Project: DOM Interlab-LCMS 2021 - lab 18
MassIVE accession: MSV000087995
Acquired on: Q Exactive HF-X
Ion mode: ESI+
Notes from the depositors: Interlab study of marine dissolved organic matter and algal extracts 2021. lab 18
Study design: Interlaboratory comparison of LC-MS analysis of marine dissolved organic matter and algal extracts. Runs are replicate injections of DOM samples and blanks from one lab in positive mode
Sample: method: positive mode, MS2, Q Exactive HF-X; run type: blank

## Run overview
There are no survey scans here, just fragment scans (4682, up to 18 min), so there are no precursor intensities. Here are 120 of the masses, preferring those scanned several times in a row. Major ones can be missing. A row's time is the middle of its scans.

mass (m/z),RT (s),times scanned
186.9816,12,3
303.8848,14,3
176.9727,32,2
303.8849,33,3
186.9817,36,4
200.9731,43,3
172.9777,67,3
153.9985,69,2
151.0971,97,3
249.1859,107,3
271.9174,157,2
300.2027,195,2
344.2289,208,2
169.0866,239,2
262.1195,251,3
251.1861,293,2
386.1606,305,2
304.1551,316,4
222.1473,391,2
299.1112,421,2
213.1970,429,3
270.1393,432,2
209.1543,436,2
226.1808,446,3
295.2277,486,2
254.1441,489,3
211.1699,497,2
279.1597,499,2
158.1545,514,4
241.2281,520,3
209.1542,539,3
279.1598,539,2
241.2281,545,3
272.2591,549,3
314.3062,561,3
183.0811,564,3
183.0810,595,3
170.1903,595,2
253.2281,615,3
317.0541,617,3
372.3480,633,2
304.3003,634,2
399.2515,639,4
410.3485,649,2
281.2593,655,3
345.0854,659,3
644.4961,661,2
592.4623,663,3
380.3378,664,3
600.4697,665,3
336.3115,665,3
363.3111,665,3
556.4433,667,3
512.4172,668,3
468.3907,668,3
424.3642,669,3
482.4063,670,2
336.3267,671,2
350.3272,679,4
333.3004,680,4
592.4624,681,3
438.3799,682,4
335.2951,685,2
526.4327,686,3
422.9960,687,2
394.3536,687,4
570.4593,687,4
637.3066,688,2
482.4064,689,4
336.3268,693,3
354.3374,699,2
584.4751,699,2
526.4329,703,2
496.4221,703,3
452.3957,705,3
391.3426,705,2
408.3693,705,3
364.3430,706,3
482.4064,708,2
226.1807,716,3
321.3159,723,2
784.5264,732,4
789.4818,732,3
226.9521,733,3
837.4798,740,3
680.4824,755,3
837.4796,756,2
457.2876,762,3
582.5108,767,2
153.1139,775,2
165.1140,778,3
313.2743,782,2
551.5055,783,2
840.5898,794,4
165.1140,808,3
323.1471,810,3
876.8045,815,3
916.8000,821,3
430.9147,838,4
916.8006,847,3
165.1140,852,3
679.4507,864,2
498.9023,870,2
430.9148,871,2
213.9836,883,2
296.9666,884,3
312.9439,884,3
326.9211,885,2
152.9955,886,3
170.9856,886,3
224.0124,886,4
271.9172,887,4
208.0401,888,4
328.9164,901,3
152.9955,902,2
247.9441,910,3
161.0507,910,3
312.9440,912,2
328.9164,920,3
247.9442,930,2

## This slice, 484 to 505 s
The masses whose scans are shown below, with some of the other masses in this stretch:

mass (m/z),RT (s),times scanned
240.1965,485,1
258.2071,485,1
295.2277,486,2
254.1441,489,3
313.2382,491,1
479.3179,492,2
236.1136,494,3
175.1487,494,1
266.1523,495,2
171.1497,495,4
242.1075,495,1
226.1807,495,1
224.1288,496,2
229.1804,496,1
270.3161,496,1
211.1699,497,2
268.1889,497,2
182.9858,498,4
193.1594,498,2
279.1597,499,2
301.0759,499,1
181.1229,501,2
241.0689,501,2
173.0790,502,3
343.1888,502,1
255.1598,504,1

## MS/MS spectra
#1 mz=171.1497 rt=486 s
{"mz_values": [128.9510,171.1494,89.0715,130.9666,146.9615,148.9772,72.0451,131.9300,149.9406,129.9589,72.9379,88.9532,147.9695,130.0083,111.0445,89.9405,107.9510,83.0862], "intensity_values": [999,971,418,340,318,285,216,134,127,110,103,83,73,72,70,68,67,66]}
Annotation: Tentative composition C9H19N2O+. The call may need more than this one scan. Some main peaks are unassigned, so the spectrum may be mixed.

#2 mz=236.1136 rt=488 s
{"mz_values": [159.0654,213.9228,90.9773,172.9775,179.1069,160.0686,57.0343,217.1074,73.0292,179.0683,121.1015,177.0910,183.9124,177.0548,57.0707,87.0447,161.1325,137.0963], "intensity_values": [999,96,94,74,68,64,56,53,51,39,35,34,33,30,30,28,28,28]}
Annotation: Tentatively triacetin, CC(=O)OCC(COC(C)=O)OC(C)=O or a related isomer (C9H14O6, [M+NH4]+).
Ranked candidates for C9H14O6 [M+NH4]+: triacetin, CC(=O)OCC(COC(C)=O)OC(C)=O 0.45; none of these 0.55
Peak formulas, by exact mass: 57.0343 C3H5O+; 73.0292 C3H5O2+; 159.0654 C7H11O4+

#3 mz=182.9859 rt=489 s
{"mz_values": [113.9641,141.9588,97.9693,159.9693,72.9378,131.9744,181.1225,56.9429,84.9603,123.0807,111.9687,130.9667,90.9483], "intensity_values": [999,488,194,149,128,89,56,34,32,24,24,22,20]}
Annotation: Reads as inorganic or metal-containing ion.

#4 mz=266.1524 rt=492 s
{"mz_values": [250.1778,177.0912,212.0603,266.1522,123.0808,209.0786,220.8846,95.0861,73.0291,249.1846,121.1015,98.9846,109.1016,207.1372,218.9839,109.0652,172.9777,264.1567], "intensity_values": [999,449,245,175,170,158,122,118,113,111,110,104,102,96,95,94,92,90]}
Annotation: Low-mass fragments fit 123.0808 C8H11O+, 121.1015 C9H13+, 109.1016 C8H13+, 109.0652 C7H9O+, 95.0861 C7H11+, 73.0291 C3H5O2+. Formula: undetermined. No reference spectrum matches.

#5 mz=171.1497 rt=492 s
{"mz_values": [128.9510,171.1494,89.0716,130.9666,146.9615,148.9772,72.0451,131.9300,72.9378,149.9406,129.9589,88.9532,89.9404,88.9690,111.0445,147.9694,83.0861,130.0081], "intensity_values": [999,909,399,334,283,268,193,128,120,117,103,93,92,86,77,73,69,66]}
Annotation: Tentative composition C9H19N2O+. The call may need more than this one scan. Some main peaks are unassigned, so the spectrum may be mixed.

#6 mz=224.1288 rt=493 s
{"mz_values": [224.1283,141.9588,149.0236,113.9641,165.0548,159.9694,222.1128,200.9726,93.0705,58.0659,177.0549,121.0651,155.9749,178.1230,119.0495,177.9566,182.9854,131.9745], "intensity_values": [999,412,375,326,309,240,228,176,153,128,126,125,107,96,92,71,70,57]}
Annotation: Tentative composition C12H18NO3+. The call may need more than this one scan.

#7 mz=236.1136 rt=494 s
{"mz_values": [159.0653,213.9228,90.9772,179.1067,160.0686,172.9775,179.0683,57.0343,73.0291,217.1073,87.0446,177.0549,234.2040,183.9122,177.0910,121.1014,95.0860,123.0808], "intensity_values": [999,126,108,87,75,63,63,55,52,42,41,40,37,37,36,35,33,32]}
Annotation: Tentatively triacetin, CC(=O)OCC(COC(C)=O)OC(C)=O or a related isomer (C9H14O6, [M+NH4]+).
Ranked candidates for C9H14O6 [M+NH4]+: triacetin, CC(=O)OCC(COC(C)=O)OC(C)=O 0.44; none of these 0.56
Peak formulas, by exact mass: 57.0343 C3H5O+; 73.0291 C3H5O2+; 87.0446 C4H7O2+; 159.0653 C7H11O4+

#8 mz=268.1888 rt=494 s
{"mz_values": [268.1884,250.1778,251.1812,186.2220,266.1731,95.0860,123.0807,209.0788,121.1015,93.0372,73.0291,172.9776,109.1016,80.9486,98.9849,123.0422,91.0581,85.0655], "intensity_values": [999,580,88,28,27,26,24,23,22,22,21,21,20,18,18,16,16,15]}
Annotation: Neutral losses: H2O to 250.1778. Ranked ion formulas (unconfirmed): C13H27NNaO3+ 0.20. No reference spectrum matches.

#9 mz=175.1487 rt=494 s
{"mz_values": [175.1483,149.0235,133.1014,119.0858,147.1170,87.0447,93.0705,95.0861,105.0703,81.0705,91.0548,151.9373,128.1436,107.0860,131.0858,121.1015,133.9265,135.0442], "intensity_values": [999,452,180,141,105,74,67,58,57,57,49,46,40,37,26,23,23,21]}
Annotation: Composition C13H19+; not identified further. This scan alone may not settle the call.
Peak formulas, by exact mass: 81.0705 C6H9+; 91.0548 C7H7+; 93.0705 C7H9+; 95.0861 C7H11+; 105.0703 C8H9+; 107.0860 C8H11+; 119.0858 C9H11+; 121.1015 C9H13+; 131.0858 C10H11+; 133.1014 C10H13+; 147.1170 C11H15+; 175.1483 C13H19+ precursor

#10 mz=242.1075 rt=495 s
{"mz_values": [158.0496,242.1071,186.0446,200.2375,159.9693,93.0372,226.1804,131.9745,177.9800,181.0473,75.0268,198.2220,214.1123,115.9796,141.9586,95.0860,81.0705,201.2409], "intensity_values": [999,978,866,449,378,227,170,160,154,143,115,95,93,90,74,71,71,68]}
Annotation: Neutral losses: C4H8 to 186.0446. Low-mass fragments fit 95.0860 C7H11+, 81.0705 C6H9+. Formula: undetermined. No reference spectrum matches.

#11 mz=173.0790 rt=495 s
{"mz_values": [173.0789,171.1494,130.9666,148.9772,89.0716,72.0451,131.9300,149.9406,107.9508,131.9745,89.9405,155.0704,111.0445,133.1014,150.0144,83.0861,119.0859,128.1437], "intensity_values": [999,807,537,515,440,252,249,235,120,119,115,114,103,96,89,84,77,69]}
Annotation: Tentative composition C6H14NaO4+. The call may need more than this one scan. Some main peaks are unassigned, so the spectrum may be mixed.

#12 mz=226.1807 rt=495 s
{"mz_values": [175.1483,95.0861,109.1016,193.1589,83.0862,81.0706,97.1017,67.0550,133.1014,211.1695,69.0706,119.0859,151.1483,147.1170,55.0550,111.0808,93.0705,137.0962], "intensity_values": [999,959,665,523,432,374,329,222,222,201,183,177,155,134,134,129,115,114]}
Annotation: Tentative composition C13H24NO2+.
Peak formulas, by exact mass: 55.0550 C4H7+; 67.0550 C5H7+; 69.0706 C5H9+; 81.0706 C6H9+; 83.0862 C6H11+; 93.0705 C7H9+; 95.0861 C7H11+; 97.1017 C7H13+; 109.1016 C8H13+; 111.0808 C7H11O+; 119.0859 C9H11+; 133.1014 C10H13+; 137.0962 C9H13O+; 147.1170 C11H15+; 151.1483 C11H19+

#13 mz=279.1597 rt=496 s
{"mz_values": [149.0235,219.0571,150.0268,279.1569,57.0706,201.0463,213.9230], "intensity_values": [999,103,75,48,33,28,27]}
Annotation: C16H23O4+; most likely C16H22O4 as [M+H]+. No structure assigned. This scan alone may not settle the call.
Ranked candidates for C16H22O4 [M+H]+: Dibutyl phthalate, CCCCOC(=O)c1ccccc1C(=O)OCCCC 0.14; Alpiniaterpene A, C=C1CCC(C(C)C(=O)O)C2C=C(C(=O)OC)CCC12 0.04; none of these 0.82
Peak formulas, by exact mass: 149.0235 C8H5O3+; 279.1569 C16H23O4+ precursor

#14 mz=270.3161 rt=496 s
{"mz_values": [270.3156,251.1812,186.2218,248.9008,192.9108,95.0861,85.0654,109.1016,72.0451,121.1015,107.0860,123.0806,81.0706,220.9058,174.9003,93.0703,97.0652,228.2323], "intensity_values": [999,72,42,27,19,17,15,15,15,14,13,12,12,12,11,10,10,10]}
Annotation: Tentative composition C18H40N+.

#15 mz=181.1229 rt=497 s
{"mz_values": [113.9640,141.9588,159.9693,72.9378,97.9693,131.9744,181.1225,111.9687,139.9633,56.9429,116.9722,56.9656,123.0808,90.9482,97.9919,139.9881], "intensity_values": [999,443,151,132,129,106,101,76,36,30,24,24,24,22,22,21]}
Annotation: Reads as inorganic or metal-containing ion.

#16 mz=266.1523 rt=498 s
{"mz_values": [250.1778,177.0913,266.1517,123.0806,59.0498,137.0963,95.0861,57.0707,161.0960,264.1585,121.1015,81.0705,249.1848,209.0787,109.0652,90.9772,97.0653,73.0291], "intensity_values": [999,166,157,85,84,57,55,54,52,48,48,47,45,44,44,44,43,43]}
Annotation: Composition C13H25KNO2+; not identified further. Another ion of the same compound would help confirm this.

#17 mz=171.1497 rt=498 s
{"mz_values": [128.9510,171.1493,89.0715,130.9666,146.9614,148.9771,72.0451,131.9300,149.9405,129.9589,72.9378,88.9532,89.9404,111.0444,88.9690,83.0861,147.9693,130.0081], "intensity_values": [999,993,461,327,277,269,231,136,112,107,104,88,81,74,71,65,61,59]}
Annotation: Tentative composition C9H19N2O+. The call may need more than this one scan. Some main peaks are unassigned, so the spectrum may be mixed.

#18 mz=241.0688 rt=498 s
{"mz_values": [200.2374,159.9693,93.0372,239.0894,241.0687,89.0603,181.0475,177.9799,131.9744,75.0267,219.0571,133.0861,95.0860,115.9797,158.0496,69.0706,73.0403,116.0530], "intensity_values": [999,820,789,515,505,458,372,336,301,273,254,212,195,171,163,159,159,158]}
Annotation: Composition C9H14NaO6+; not identified further. Some main peaks are unassigned, so the spectrum may be mixed.

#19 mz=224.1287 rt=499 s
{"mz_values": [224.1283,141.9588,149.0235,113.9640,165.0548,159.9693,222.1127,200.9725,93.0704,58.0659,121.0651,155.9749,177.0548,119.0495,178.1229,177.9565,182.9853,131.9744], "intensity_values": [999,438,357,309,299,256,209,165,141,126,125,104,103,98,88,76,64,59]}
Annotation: Tentative composition C12H18NO3+. The call may need more than this one scan.

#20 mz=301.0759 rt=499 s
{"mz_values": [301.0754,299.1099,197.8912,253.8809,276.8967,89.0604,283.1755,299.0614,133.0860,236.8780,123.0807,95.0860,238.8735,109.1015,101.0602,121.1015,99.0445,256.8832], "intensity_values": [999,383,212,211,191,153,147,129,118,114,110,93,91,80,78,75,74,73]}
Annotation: Low-mass fragments fit 133.0860 C6H13O3+, 123.0807 C8H11O+, 121.1015 C9H13+, 109.1015 C8H13+, 101.0602 C5H9O2+, 99.0445 C5H7O2+, 95.0860 C7H11+, 89.0604 C4H9O2+. Commonly read as 133.0860 (polyethylene glycol unit), 89.0604 (polyethylene glycol unit), though other structures fit. Formula: undetermined. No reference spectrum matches.

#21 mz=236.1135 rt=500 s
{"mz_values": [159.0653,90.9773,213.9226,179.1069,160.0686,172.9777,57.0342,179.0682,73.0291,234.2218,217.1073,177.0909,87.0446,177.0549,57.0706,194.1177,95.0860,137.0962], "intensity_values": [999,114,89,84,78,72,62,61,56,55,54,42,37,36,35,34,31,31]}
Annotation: Tentatively triacetin, CC(=O)OCC(COC(C)=O)OC(C)=O or a related isomer (C9H14O6, [M+NH4]+).
Ranked candidates for C9H14O6 [M+NH4]+: triacetin, CC(=O)OCC(COC(C)=O)OC(C)=O 0.45; none of these 0.55
Peak formulas, by exact mass: 57.0342 C3H5O+; 73.0291 C3H5O2+; 159.0653 C7H11O4+

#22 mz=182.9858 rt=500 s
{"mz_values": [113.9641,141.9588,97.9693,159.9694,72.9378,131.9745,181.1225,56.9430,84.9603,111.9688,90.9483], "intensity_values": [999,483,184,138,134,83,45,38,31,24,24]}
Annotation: Reads as inorganic or metal-containing ion.

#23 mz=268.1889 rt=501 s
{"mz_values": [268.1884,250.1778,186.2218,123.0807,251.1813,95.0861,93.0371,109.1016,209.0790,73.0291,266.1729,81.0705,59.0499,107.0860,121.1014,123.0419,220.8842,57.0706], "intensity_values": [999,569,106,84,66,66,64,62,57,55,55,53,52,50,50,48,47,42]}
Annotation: Neutral losses: H2O to 250.1778. Low-mass fragments fit 73.0291 C3H5O2+, 59.0499 C3H7O+, 57.0706 C4H9+. Ranked ion formulas (unconfirmed): C13H27NNaO3+ 0.25. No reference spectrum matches.

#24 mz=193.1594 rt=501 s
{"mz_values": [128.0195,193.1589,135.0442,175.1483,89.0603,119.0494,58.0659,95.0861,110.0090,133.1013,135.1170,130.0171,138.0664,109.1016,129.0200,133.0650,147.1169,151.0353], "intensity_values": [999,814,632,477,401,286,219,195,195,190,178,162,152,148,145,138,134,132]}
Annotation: Composition C13H21O+; not identified further. This scan alone may not settle the call.

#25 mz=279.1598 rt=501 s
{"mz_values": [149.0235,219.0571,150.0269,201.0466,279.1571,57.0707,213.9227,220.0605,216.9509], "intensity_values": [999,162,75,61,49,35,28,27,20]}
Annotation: C16H23O4+; most likely C16H22O4 as [M+H]+. No structure assigned. This scan alone may not settle the call.
Peak formulas, by exact mass: 149.0235 C8H5O3+; 279.1571 C16H23O4+ precursor

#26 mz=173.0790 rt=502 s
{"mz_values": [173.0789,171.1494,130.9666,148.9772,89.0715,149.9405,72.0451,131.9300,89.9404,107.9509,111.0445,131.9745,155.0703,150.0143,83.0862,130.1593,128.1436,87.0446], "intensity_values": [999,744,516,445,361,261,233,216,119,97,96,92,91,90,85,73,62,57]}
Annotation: Tentative composition C6H14NaO4+. The call may need more than this one scan. Some main peaks are unassigned, so the spectrum may be mixed.

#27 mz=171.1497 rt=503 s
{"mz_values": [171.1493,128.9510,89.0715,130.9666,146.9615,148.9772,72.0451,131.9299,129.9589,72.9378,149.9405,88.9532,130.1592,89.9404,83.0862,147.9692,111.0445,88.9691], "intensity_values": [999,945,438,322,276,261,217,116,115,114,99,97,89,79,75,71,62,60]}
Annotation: Tentative composition C9H19N2O+. The call may need more than this one scan. Some main peaks are unassigned, so the spectrum may be mixed.

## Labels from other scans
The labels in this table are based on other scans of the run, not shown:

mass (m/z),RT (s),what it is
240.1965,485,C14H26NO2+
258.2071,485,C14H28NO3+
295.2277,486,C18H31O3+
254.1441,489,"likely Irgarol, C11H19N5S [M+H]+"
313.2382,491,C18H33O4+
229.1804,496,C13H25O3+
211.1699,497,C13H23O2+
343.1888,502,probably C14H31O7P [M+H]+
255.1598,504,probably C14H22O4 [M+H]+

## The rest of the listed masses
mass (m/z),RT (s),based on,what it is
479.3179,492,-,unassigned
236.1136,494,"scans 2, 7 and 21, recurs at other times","tentatively triacetin or an isomer, C9H14O6 [M+NH4]+ (perhaps background, or a peak's tail)"
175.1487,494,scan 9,probably C13H19+
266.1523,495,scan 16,probably C13H25KNO2+
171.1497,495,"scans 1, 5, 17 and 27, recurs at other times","tentatively C9H19N2O+ (the spectrum may be mixed) (perhaps background, or a peak's tail)"
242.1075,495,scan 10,unassigned
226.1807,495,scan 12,tentatively C13H24NO2+
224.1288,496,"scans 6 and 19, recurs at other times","tentatively C12H18NO3+ (perhaps background, or a peak's tail)"
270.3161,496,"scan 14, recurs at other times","tentatively C18H40N+ (perhaps background, or a peak's tail)"
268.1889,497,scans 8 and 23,unassigned
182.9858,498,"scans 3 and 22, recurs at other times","probably an inorganic or metal-containing ion (perhaps background, or a peak's tail)"
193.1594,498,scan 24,probably C13H21O+
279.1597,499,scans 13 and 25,probably C16H22O4 [M+H]+
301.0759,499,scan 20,unassigned
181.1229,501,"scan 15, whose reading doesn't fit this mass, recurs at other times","unassigned (perhaps background, or a peak's tail)"
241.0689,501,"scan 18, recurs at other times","probably C9H14NaO6+ (the spectrum may be mixed) (perhaps background, or a peak's tail)"
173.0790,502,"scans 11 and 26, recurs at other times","tentatively C6H14NaO4+ (the spectrum may be mixed) (perhaps background, or a peak's tail)"